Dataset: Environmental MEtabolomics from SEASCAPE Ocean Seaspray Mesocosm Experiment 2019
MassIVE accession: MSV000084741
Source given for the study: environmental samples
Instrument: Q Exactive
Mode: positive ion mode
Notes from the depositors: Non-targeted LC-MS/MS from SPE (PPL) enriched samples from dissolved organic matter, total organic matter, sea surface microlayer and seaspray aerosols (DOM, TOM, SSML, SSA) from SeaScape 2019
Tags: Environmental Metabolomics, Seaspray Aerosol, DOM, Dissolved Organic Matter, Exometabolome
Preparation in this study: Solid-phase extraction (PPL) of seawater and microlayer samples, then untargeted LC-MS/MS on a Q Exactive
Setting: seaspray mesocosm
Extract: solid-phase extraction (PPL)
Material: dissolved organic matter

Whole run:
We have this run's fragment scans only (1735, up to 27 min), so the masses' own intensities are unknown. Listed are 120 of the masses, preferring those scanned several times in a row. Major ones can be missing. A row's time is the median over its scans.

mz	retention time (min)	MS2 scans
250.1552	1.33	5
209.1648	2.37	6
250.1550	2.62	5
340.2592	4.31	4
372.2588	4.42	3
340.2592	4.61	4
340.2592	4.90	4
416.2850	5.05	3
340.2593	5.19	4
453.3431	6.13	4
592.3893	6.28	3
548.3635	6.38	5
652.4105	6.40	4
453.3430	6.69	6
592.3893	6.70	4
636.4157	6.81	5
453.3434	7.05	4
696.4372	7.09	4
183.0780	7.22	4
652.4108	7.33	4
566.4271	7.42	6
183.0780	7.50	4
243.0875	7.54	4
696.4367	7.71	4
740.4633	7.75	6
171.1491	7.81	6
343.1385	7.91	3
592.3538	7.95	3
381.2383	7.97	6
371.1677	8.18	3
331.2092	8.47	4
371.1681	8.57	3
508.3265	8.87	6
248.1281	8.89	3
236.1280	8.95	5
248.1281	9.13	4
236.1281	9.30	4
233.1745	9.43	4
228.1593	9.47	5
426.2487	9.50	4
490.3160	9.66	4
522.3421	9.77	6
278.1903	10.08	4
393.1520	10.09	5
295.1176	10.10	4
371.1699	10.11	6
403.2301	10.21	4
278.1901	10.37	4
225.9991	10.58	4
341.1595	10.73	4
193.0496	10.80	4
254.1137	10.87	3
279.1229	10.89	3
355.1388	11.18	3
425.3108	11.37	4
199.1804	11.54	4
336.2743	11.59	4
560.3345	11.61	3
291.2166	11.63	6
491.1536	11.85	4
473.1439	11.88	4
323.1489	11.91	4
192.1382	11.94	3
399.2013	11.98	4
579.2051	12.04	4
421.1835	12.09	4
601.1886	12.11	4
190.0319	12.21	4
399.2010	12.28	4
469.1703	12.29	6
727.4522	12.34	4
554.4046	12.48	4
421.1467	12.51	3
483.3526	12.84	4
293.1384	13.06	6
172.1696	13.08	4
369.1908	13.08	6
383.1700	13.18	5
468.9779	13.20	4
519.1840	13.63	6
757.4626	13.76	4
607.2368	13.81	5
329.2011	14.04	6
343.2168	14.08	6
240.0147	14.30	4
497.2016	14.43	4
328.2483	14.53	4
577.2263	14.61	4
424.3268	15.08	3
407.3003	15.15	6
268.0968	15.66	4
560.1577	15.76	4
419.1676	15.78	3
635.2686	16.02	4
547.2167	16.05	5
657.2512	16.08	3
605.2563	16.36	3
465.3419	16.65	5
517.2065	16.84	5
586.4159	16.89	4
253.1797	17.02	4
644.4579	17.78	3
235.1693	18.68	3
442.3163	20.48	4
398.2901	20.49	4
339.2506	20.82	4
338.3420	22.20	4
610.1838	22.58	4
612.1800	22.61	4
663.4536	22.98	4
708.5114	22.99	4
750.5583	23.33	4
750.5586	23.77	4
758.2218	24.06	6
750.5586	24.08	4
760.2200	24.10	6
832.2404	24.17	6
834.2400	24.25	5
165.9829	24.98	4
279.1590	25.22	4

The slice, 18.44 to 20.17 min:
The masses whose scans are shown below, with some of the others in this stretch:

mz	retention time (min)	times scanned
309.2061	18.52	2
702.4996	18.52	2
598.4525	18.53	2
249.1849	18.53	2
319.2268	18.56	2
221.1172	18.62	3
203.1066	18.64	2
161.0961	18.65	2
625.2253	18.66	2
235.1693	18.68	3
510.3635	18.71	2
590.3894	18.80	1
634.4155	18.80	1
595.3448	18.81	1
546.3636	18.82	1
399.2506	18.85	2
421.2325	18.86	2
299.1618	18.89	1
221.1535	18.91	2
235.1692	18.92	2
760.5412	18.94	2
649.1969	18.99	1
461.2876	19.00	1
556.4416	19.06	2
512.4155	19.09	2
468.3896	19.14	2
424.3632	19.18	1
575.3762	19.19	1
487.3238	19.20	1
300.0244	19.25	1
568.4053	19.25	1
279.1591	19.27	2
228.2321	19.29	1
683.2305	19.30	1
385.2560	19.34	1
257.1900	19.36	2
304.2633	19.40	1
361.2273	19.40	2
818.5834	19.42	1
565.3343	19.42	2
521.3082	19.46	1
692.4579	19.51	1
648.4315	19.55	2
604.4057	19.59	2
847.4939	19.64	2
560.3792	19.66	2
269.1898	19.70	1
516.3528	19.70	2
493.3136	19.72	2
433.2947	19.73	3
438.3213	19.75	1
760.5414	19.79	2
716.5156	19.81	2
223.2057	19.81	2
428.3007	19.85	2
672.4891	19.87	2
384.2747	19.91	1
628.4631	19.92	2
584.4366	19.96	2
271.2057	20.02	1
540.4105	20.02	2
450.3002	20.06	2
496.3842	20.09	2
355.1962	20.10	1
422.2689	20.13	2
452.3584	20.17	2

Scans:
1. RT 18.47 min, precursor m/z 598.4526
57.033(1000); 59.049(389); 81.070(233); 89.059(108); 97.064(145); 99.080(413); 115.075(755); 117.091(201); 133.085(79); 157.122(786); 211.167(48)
Ion C30H64NO10+, likely [M+NH4]+ of C30H60O10; structure open. Likely class: Organooxygen compounds.
Peak assignments: 57.033 C3H5O+; 59.049 C3H7O+; 81.070 C6H9+; 89.059 C4H9O2+; 97.064 C6H9O+; 99.080 C6H11O+; 115.075 C6H11O2+; 117.091 C6H13O2+; 133.085 C6H13O3+; 157.122 C9H17O2+
Ranked candidates for C30H60O10 [M+NH4]+: 18% C=CCOCC(C)OCC(C)OCC(C)OCC(C)OCC(C)OCC(C)OCC(C)OCC(C)OCC(C)O (in silico); 5% C=CCOC(C)COC(C)COC(C)COC(C)COC(C)COC(C)COC(C)COC(C)COC(C)CO (in silico); 77% other

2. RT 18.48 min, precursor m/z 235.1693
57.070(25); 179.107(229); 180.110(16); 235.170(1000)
C15H22O2, seen as [M+H]+; assigned to 3,5-Ditert-butyl-4-hydroxybenzaldehyde, CC(C)(C)c1cc(C=O)cc(C(C)(C)C)c1O.
Peak assignments: 57.070 C4H9+ (*C(C)(C)C); 179.107 C11H15O2+ (*c1cc(C=O)cc(C(C)(C)C)c1O); 235.170 precursor
Ranked candidates for C15H22O2 [M+H]+: 91% 3,5-Ditert-butyl-4-hydroxybenzaldehyde, CC(C)(C)c1cc(C=O)cc(C(C)(C)C)c1O; 5% 3,5-Di-tert-butylsalicylaldehyde, CC(C)(C)c1cc(C=O)c(O)c(C(C)(C)C)c1; 4% other

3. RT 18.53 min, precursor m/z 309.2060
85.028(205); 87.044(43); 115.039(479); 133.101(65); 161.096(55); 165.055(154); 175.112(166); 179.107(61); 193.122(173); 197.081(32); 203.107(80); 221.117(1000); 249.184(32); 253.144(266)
Ion C18H29O4+, likely [M+H]+ of C18H28O4; structure open.
Peak assignments: 85.028 C4H5O2+; 87.044 C4H7O2+; 115.039 C5H7O3+ loss of C13H22O; 133.101 C10H13+ loss of C8H16O4; 161.096 C11H13O+ loss of C7H16O3; 165.055 C9H9O3+ loss of C9H20O; 175.112 C12H15O+ loss of C6H14O3; 179.107 C11H15O2+ loss of C7H14O2; 193.122 C12H17O2+ loss of C6H12O2; 221.117 C13H17O3+ loss of C5H12O; 253.144 C14H21O4+ loss of C4H8

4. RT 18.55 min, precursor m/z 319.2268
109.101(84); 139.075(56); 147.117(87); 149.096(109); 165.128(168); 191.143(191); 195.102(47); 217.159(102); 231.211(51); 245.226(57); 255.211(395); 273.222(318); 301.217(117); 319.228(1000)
Level 3: related to the [M+H-H2O]+ ion of 7-hydroxy-1,4a-dimethyl-9-oxo-7-propan-2-yl-2,3,4,4b,5,6,10,10a-octahydrophenanthrene-1-carboxylic acid, CC(C)C1(O)C=C2C(=O)CC3C(C)(C(=O)O)CCCC3(C)C2CC1, with +H2 (+2.0157 Da). Ion formula C20H31O3+. Suggests two more hydrogens (a reduced form). The formula is firmer than the structure.
Peak assignments: 109.101 C8H13+; 139.075 C8H11O2+ loss of C12H20O; 147.117 C11H15+ loss of C9H16O3; 149.096 C10H13O+ loss of C10H18O2; 165.128 C11H17O+ loss of C9H14O2; 191.143 C13H19O+ loss of C7H12O2; 217.159 C15H21O+ loss of C5H10O2; 231.211 C17H27+ loss of C3H4O3; 245.226 C18H29+ loss of C2H2O3; 255.211 C19H27+ loss of CH2O2 + H2O; 273.222 C19H29O+ loss of CH2O2; 301.217 C20H29O2+ loss of H2O; 319.228 precursor

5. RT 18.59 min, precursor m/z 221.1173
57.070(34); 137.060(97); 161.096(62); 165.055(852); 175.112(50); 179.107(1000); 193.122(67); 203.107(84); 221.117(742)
Ion formula C13H17O3+; adduct and structure open.
Peak assignments: 137.060 C8H9O2+ loss of C5H8O; 161.096 C11H13O+ loss of C2H4O2; 165.055 C9H9O3+ loss of C4H8; 175.112 C12H15O+ loss of CH2O2; 179.107 C11H15O2+ loss of C2H2O; 193.122 C12H17O2+ loss of CO; 203.107 C13H15O2+ loss of H2O; 221.117 precursor

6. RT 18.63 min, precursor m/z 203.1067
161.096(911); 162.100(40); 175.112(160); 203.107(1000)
Ion formula C13H15O2+; adduct and structure open.
Peak assignments: 161.096 C11H13O+ loss of C2H2O; 175.112 C12H15O+ loss of CO; 203.107 precursor

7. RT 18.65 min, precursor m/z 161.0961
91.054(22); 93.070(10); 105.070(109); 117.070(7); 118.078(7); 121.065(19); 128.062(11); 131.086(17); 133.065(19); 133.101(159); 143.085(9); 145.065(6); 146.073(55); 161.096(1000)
Ion formula C11H13O+; adduct and structure open.
Peak assignments: 91.054 C7H7+ loss of C4H6O; 93.070 C7H9+ loss of C4H4O; 105.070 C8H9+ loss of C3H4O; 117.070 C9H9+ loss of C2H4O; 121.065 C8H9O+ loss of C3H4; 131.086 C10H11+ loss of CH2O; 133.065 C9H9O+ loss of C2H4; 133.101 C10H13+ loss of CO; 143.085 C11H11+ loss of H2O; 146.073 C10H10O+•; 161.096 precursor

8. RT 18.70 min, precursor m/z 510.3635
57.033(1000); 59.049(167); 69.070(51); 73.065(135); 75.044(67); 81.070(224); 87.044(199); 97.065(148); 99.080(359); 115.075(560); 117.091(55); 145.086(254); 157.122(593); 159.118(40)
Ion C25H52NO9+, likely [M+NH4]+ of C25H48O9; structure open.
Peak assignments: 57.033 C3H5O+; 59.049 C3H7O+; 69.070 C5H9+; 73.065 C4H9O+; 75.044 C3H7O2+; 81.070 C6H9+; 87.044 C4H7O2+; 97.065 C6H9O+; 99.080 C6H11O+; 115.075 C6H11O2+; 117.091 C6H13O2+; 145.086 C7H13O3+; 157.122 C9H17O2+

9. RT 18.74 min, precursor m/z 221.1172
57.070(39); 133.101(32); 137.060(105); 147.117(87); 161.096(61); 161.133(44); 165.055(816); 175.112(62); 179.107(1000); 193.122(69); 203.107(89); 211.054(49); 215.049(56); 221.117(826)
Ion formula C13H17O3+; adduct and structure open.
Peak assignments: 137.060 C8H9O2+ loss of C5H8O; 147.117 C11H15+ loss of C2H2O3; 161.096 C11H13O+ loss of C2H4O2; 165.055 C9H9O3+ loss of C4H8; 175.112 C12H15O+ loss of CH2O2; 179.107 C11H15O2+ loss of C2H2O; 193.122 C12H17O2+ loss of CO; 203.107 C13H15O2+ loss of H2O; 221.117 precursor

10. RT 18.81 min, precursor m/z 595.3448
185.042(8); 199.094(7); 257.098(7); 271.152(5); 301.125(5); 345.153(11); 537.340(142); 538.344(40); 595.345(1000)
Ion C30H52NaO10+, likely [M+Na]+ of C30H52O10; structure open.
Peak assignments: 185.042 C6H10NaO5+; 199.094 C8H16NaO4+; 345.153 C14H26NaO8+; 537.340 C28H50NaO8+ loss of C2H2O2; 595.345 precursor
Ranked candidates for C30H52O10 [M+Na]+: 34% CCCCCCCCc1ccc(OCCOCCOCCOCCOCCOCCOCCOCC(=O)O)cc1; 10% CC(C)(C)CC(C)(C)c1ccc(OCCOCCOCCOCCOCCOCCOCCOCC(=O)O)cc1 (in silico); 56% other

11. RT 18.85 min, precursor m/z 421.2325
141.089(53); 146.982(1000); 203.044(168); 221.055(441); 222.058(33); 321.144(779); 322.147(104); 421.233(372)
Ion formula C18H39NaO7P+; adduct and structure open. Likely class: Organic phosphoric acids and derivatives.
Peak assignments: 141.089 C6H14NaO2+; 146.982 C2H5NaO4P+; 203.044 C6H13NaO4P+; 221.055 C6H15NaO5P+; 321.144 C12H27NaO6P+ loss of C6H12O; 421.233 precursor

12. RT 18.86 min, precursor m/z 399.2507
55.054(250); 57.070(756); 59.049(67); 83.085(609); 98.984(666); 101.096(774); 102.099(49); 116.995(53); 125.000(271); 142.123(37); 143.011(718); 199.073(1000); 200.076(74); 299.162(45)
[M+H]+, C18H39O7P, C(CCC)OCCOP(=O)(OCCOCCCC)OCCOCCCC, Tri(butoxyethyl)phosphate [level 2]. Belongs to Organic acids and derivatives / Organic phosphoric acids and derivatives.
Peak assignments: 55.054 C4H7+; 57.070 C4H9+; 59.049 C3H7O+; 83.085 C6H11+; 98.984 H4O4P+; 101.096 C6H13O+; 125.000 C2H6O4P+; 143.011 C2H8O5P+; 199.073 C6H16O5P+; 299.162 C12H28O6P+ loss of C6H12O

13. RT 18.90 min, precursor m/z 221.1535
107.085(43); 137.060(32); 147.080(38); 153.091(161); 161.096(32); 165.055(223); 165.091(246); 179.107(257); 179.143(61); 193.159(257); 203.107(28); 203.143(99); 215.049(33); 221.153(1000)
Ion formula C14H21O2+; adduct and structure open.
Peak assignments: 107.085 C8H11+ loss of C6H10O2; 137.060 C8H9O2+ loss of C6H12; 147.080 C10H11O+ loss of C4H10O; 153.091 C9H13O2+ loss of C5H8; 161.096 C11H13O+ loss of C3H8O; 165.091 C10H13O2+ loss of C4H8; 179.107 C11H15O2+ loss of C3H6; 179.143 C12H19O+ loss of C2H2O; 193.159 C13H21O+ loss of CO; 203.143 C14H19O+ loss of H2O; 221.153 precursor

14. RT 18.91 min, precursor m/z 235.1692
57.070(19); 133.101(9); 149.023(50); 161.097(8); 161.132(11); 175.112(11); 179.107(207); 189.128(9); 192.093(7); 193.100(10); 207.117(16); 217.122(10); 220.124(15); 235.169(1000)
Ion C15H23O2+, likely [M+H]+ of C15H22O2; structure open.
Peak assignments: 57.070 C4H9+ loss of C11H14O2; 133.101 C10H13+ loss of C5H10O2; 161.132 C12H17+ loss of C3H6O2; 175.112 C12H15O+ loss of C3H8O; 179.107 C11H15O2+ loss of C4H8; 189.128 C13H17O+ loss of C2H6O; 235.169 precursor
Ranked candidates for C15H22O2 [M+H]+: 16% Petasol, C=C(C)C1CC2(C)C(=CC1=O)CCC(O)C2C; 84% other

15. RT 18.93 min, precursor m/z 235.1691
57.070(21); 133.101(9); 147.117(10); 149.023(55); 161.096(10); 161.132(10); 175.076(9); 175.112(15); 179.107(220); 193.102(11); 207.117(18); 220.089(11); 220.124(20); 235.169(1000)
Ion C15H23O2+, likely [M+H]+ of C15H22O2; structure open.
Peak assignments: 57.070 C4H9+ loss of C11H14O2; 133.101 C10H13+ loss of C5H10O2; 147.117 C11H15+ loss of C4H8O2; 161.096 C11H13O+ loss of C4H10O; 161.132 C12H17+ loss of C3H6O2; 175.112 C12H15O+ loss of C3H8O; 179.107 C11H15O2+ loss of C4H8; 235.169 precursor
Ranked candidates for C15H22O2 [M+H]+: 22% CCc1ccc(C(=O)OC(CC)C(C)C)cc1; 5% Petasol, C=C(C)C1CC2(C)C(=CC1=O)CCC(O)C2C; 73% other

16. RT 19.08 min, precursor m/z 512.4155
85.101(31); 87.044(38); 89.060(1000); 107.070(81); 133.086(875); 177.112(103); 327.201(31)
Ion C26H58NO8+, likely [M+NH4]+ of C26H54O8; structure open. Likely class: Organooxygen compounds.
Peak assignments: 89.060 C4H9O2+; 107.070 C4H11O3+; 133.086 C6H13O3+; 177.112 C8H17O4+
Ranked candidates for C26H54O8 [M+NH4]+: 32% Dodecylheptaglycol, CCCCCCCCCCCCOCCOCCOCCOCCOCCOCCOCCO; 4% CCCCCCCCCCC(C)OCCOCCOCCOCCOCCOCCOCCO (in silico); 64% other

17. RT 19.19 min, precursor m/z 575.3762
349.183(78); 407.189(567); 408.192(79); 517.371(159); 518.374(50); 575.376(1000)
Ion C28H56NaO10+, likely [M+Na]+ of C28H56O10; structure open. Likely class: Carboxylic acids and derivatives.
Peak assignments: 349.183 C14H30NaO8+; 407.189 C16H32NaO10+ loss of C12H24; 517.371 C26H54NaO8+ loss of C2H2O2; 575.376 precursor
Ranked candidates for C28H56O10 [M+Na]+: 45% CCCCCCCCCCCCOCCOCCOCCOCCOCCOCCOCCOCC(=O)O; 5% CCCCCCCCCCCCOC(=O)COCCOCCOCCOCCOCCOCCOCCO (in silico); 50% other

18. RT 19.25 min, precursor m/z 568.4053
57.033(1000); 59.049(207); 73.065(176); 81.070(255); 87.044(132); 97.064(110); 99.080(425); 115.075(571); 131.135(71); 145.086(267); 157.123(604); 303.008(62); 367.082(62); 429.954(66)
Ion C28H58NO10+, likely [M+NH4]+ of C28H54O10; structure open.
Peak assignments: 57.033 C3H5O+; 59.049 C3H7O+; 73.065 C4H9O+; 81.070 C6H9+; 87.044 C4H7O2+; 97.064 C6H9O+; 99.080 C6H11O+; 115.075 C6H11O2+; 145.086 C7H13O3+; 157.123 C9H17O2+

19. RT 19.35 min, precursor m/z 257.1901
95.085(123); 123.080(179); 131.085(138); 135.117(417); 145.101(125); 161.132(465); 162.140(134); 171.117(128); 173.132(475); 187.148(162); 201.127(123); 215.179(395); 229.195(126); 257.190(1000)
Ion formula C18H25O+; adduct and structure open.
Peak assignments: 95.085 C7H11+ loss of C11H14O; 123.080 C8H11O+ loss of C10H14; 131.085 C10H11+ loss of C8H14O; 135.117 C10H15+ loss of C8H10O; 145.101 C11H13+ loss of C7H12O; 161.132 C12H17+ loss of C6H8O; 162.140 C12H18+•; 171.117 C13H15+ loss of C5H10O; 173.132 C13H17+ loss of C5H8O; 187.148 C14H19+ loss of C4H6O; 201.127 C14H17O+ loss of C4H8; 215.179 C16H23+ loss of C2H2O; 229.195 C17H25+ loss of CO; 257.190 precursor

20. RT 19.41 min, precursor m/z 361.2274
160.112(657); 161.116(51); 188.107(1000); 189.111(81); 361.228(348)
Ion C24H29N2O+, likely [M+H]+ of C24H28N2O; structure open.
Peak assignments: 160.112 C11H14N+; 188.107 C12H14NO+ loss of C12H15N; 361.228 precursor
Ranked candidates for C24H28N2O [M+H]+: 26% CN1C(=CC2C(=O)C(C)(C)c3ccccc3N2C)C(C)(C)c2ccccc21; 11% CN1C2=CC3(OC2C(C)(C)c2ccccc21)N(C)c1ccccc1C3(C)C; 5% CN(C)c1ccc(C=C2CCCC(=Cc3ccc(N(C)C)cc3)C2=O)cc1; 58% other

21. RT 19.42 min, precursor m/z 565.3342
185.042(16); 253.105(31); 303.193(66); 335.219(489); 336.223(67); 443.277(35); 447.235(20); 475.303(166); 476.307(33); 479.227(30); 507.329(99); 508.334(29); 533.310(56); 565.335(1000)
Ion C29H50NaO9+, likely [M+Na]+ of C29H50O9; structure open.
Peak assignments: 253.105 C11H18NaO5+; 303.193 C17H28NaO3+; 335.219 C18H32NaO4+; 443.277 C25H40NaO5+ loss of C4H10O4; 447.235 C23H36NaO7+ loss of C6H14O2; 475.303 C26H44NaO6+ loss of C3H6O3; 507.329 C27H48NaO7+ loss of C2H2O2; 533.310 C28H46NaO8+ loss of CH4O; 565.335 precursor

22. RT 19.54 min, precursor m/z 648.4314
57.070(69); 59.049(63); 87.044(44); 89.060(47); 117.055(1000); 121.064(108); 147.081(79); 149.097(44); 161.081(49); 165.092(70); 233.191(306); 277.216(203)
Ion C33H62NO11+, likely [M+NH4]+ of C33H58O11; structure open. Likely class: Benzene and substituted derivatives.
Peak assignments: 57.070 C4H9+; 59.049 C3H7O+; 87.044 C4H7O2+; 89.060 C4H9O2+; 117.055 C5H9O3+; 121.064 C8H9O+; 147.081 C10H11O+; 149.097 C10H13O+; 161.081 C7H13O4+; 165.092 C10H13O2+; 233.191 C16H25O+; 277.216 C18H29O2+
Ranked candidates for C33H58O11 [M+NH4]+: 19% COC(=O)COCCOCCOCCOCCOCCOCCOCCOCCOc1ccc(C(C)(C)CC(C)(C)C)cc1 (in silico); 4% CCCCCCCCc1ccc(OCCOCCOCCOCCOCCOCCOCCOCCOCC(=O)OC)cc1; 77% other

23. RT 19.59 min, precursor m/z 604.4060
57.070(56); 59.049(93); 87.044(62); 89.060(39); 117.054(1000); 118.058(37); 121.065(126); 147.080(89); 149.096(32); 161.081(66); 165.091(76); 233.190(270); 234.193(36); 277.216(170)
Ion C31H58NO10+, likely [M+NH4]+ of C31H54O10; structure open. Likely class: Benzene and substituted derivatives.
Peak assignments: 57.070 C4H9+; 59.049 C3H7O+; 87.044 C4H7O2+; 117.054 C5H9O3+; 121.065 C8H9O+; 147.080 C10H11O+; 161.081 C7H13O4+; 165.091 C10H13O2+; 233.190 C16H25O+; 277.216 C18H29O2+
Ranked candidates for C31H54O10 [M+NH4]+: 17% COC(=O)COCCOCCOCCOCCOCCOCCOCCOc1ccc(C(C)(C)CC(C)(C)C)cc1 (in silico); 10% CCCCCCCCc1ccc(OCCOCCOCCOCCOCCOCCOCCOCC(=O)OC)cc1; 73% other

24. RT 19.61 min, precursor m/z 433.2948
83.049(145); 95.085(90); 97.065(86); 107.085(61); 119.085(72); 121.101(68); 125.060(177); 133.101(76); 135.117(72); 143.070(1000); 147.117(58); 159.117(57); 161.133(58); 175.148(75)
Ion formula C26H41O5+; adduct and structure open.
Peak assignments: 83.049 C5H7O+; 95.085 C7H11+; 97.065 C6H9O+; 107.085 C8H11+; 119.085 C9H11+; 121.101 C9H13+; 125.060 C7H9O2+; 133.101 C10H13+; 135.117 C10H15+; 143.070 C7H11O3+; 147.117 C11H15+; 159.117 C12H15+; 161.133 C12H17+; 175.148 C13H19+

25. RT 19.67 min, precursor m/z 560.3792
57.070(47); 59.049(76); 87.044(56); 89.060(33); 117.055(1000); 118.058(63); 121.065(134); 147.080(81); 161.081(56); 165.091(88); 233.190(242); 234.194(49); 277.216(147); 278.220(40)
Ion C29H54NO9+, likely [M+NH4]+ of C29H50O9; structure open. Likely class: Benzene and substituted derivatives.
Peak assignments: 57.070 C4H9+; 59.049 C3H7O+; 87.044 C4H7O2+; 117.055 C5H9O3+; 121.065 C8H9O+; 147.080 C10H11O+; 161.081 C7H13O4+; 165.091 C10H13O2+; 233.190 C16H25O+; 277.216 C18H29O2+
Ranked candidates for C29H50O9 [M+NH4]+: 22% COC(=O)COCCOCCOCCOCCOCCOCCOc1ccc(C(C)(C)CC(C)(C)C)cc1 (in silico); 4% CCCCCCCCc1ccc(OCCOCCOCCOCCOCCOCCOCC(=O)OC)cc1; 74% other

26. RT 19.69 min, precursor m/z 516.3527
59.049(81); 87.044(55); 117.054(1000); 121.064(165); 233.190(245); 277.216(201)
Ion C27H50NO8+, likely [M+NH4]+ of C27H46O8; structure open. Likely class: Benzene and substituted derivatives.
Peak assignments: 59.049 C3H7O+; 87.044 C4H7O2+; 117.054 C5H9O3+; 121.064 C8H9O+; 233.190 C16H25O+; 277.216 C18H29O2+
Ranked candidates for C27H46O8 [M+NH4]+: 23% COC(=O)COCCOCCOCCOCCOCCOc1ccc(C(C)(C)CC(C)(C)C)cc1 (in silico); 77% other

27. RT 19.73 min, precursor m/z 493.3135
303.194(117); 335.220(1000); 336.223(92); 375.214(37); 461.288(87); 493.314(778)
Ion C26H46NaO7+, likely [M+Na]+ of C26H46O7; structure open.
Peak assignments: 303.194 C17H28NaO3+ loss of C9H18O4; 335.220 C18H32NaO4+ loss of C8H14O3; 461.288 C25H42NaO6+ loss of CH4O; 493.314 precursor

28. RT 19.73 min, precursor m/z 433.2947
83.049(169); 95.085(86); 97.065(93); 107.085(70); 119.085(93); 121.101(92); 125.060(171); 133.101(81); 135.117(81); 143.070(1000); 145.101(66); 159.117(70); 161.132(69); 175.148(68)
Ion formula C26H41O5+; adduct and structure open.
Peak assignments: 83.049 C5H7O+; 95.085 C7H11+; 97.065 C6H9O+; 107.085 C8H11+; 119.085 C9H11+; 121.101 C9H13+; 125.060 C7H9O2+; 133.101 C10H13+; 135.117 C10H15+; 143.070 C7H11O3+; 145.101 C11H13+; 159.117 C12H15+; 161.132 C12H17+; 175.148 C13H19+

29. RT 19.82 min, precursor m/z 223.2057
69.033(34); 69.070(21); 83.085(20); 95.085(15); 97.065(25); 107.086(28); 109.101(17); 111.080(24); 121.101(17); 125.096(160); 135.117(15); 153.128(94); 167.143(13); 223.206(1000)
Ion C15H27O+, likely [M+H]+ of C15H26O; structure open.
Peak assignments: 69.033 C4H5O+ loss of C11H22; 69.070 C5H9+ loss of C10H18O; 83.085 C6H11+ loss of C9H16O; 95.085 C7H11+ loss of C8H16O; 97.065 C6H9O+ loss of C9H18; 107.086 C8H11+ loss of C7H16O; 109.101 C8H13+ loss of C7H14O; 111.080 C7H11O+ loss of C8H16; 121.101 C9H13+ loss of C6H14O; 125.096 C8H13O+ loss of C7H14; 135.117 C10H15+ loss of C5H12O; 153.128 C10H17O+ loss of C5H10; 167.143 C11H19O+ loss of C4H8; 223.206 precursor
Ranked candidates for C15H26O [M+H]+: 43% 3-heptyl-5,5-dimethylcyclohex-2-en-1-one, CCCCCCCC1=CC(=O)CC(C)(C)C1; 57% other

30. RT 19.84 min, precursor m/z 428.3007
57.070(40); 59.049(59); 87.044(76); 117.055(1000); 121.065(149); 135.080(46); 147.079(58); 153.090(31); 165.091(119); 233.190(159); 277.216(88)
Ion C23H42NO6+, likely [M+NH4]+ of C23H38O6; structure open. Likely class: Benzene and substituted derivatives.
Peak assignments: 57.070 C4H9+; 59.049 C3H7O+; 87.044 C4H7O2+; 117.055 C5H9O3+; 121.065 C8H9O+; 135.080 C9H11O+; 147.079 C10H11O+; 165.091 C10H13O2+; 233.190 C16H25O+ loss of C7H17NO5; 277.216 C18H29O2+ loss of C5H13NO4
Ranked candidates for C23H38O6 [M+NH4]+: 20% COC(=O)COCCOCCOCCOc1ccc(C(C)(C)CC(C)(C)C)cc1 (in silico); 4% CCCCCCCCc1ccc(OCCOCCOCCOCC(=O)OC)cc1; 76% other

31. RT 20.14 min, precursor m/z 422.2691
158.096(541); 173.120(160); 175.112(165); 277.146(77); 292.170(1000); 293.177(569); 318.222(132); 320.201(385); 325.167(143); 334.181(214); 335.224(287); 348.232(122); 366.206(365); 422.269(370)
Ion C27H36NO3+, likely [M+H]+ of C27H35NO3; structure open.
Peak assignments: 158.096 C11H12N+; 173.120 C12H15N+•; 175.112 C12H15O+; 292.170 C20H22NO+ loss of C7H14O2; 293.177 C20H23NO+•; 318.222 C23H28N+ loss of C4H8O3; 320.201 C22H26NO+ loss of C5H10O2; 325.167 C20H23NO3+•; 334.181 C22H24NO2+ loss of C5H12O; 335.224 C23H29NO+•; 348.232 C24H30NO+ loss of C3H6O2; 366.206 C23H28NO3+ loss of C4H8; 422.269 precursor

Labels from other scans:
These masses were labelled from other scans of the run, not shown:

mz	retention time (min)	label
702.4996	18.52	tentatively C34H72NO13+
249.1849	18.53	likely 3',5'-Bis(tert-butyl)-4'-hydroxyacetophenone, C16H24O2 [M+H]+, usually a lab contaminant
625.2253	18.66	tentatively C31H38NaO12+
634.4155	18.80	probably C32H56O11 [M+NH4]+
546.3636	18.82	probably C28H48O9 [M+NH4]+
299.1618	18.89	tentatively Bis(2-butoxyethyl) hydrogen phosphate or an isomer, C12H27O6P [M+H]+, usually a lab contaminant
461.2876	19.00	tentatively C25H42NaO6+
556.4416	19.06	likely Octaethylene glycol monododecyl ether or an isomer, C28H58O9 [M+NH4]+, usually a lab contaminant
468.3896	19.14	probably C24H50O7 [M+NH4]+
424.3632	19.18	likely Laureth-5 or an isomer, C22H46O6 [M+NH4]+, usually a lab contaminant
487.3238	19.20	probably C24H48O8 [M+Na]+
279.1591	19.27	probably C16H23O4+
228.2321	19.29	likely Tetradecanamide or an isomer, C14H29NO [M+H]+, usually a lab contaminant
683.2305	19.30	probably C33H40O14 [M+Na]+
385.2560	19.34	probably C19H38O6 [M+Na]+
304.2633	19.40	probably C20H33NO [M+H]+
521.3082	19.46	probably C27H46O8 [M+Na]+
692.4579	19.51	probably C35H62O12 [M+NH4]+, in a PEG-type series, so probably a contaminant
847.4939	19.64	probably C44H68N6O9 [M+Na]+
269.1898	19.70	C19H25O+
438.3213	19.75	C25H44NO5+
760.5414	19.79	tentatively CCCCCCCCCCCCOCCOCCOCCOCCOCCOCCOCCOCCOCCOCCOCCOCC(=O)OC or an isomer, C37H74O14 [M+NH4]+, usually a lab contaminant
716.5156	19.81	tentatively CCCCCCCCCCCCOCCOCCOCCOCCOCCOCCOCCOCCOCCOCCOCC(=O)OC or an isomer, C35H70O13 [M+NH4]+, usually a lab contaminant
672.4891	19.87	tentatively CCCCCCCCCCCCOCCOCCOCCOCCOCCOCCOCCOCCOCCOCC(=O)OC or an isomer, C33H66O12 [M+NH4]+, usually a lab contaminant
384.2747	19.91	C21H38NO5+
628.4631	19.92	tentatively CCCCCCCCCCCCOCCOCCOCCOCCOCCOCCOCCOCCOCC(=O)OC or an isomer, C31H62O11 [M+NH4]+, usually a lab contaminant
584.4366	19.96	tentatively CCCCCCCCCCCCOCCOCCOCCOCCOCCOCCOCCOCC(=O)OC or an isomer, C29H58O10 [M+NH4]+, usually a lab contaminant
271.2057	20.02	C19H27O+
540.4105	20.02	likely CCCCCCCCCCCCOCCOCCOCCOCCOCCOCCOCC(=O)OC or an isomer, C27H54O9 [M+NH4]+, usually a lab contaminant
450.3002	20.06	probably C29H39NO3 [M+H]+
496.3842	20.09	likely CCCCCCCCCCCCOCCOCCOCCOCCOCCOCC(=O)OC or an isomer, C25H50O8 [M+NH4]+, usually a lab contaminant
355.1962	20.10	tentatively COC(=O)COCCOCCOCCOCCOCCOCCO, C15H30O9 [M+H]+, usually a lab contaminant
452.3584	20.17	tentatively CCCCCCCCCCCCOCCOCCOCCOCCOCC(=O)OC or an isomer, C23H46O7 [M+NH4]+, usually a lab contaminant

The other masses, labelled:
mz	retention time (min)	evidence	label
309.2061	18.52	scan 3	probably C18H28O4 [M+H]+
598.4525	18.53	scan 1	probably C30H60O10 [M+NH4]+
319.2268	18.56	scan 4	C20H31O3+
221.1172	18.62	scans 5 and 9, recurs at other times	C13H17O3+ (perhaps background, or a peak's tail)
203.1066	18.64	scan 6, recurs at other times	C13H15O2+ (perhaps background, or a peak's tail)
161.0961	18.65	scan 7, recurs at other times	C11H13O+ (perhaps background, or a peak's tail)
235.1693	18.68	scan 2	3,5-Ditert-butyl-4-hydroxybenzaldehyde, C15H22O2 [M+H]+, usually a lab contaminant
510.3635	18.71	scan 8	probably C25H48O9 [M+NH4]+
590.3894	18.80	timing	probably [M+NH4]+ of the molecule that gives 595.3448 (C30H52O10)
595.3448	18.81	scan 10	probably C30H52O10 [M+Na]+
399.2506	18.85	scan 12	putatively Tri(butoxyethyl)phosphate, C18H39O7P [M+H]+, usually a lab contaminant
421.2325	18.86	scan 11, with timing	probably [M+Na]+ of the molecule that gives 399.2506 (putatively Tri(butoxyethyl)phosphate), usually a lab contaminant
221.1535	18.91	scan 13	C14H21O2+
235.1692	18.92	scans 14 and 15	probably C15H22O2 [M+H]+
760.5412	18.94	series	probably a PEG-type polymer or detergent, in a series with steps of C2H4O
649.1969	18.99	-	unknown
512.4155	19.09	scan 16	probably C26H54O8 [M+NH4]+
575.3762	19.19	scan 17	probably C28H56O10 [M+Na]+
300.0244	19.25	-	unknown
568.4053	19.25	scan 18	probably C28H54O10 [M+NH4]+
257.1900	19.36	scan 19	C18H25O+
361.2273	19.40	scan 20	probably C24H28N2O [M+H]+
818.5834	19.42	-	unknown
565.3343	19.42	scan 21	probably C29H50O9 [M+Na]+
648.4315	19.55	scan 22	probably C33H58O11 [M+NH4]+, in a PEG-type series, so probably a contaminant
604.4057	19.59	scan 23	probably C31H54O10 [M+NH4]+, in a PEG-type series, so probably a contaminant
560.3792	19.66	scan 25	probably C29H50O9 [M+NH4]+, in a PEG-type series, so probably a contaminant
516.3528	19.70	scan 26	probably C27H46O8 [M+NH4]+, in a PEG-type series, so probably a contaminant
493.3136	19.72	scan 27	probably C26H46O7 [M+Na]+
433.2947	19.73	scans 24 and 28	C26H41O5+
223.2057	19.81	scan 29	probably C15H26O [M+H]+
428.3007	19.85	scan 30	probably C23H38O6 [M+NH4]+
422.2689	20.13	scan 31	probably C27H35NO3 [M+H]+

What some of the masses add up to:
- At 18.81 min, 2 masses probably come from one molecule, C30H52O10: 595.3448 [M+Na]+ and 590.3894 [M+NH4]+.
- At 18.85 min, 2 masses probably come from one molecule, putatively Tri(butoxyethyl)phosphate (C18H39O7P), usually a lab contaminant: 399.2506 [M+H]+ and 421.2325 [M+Na]+.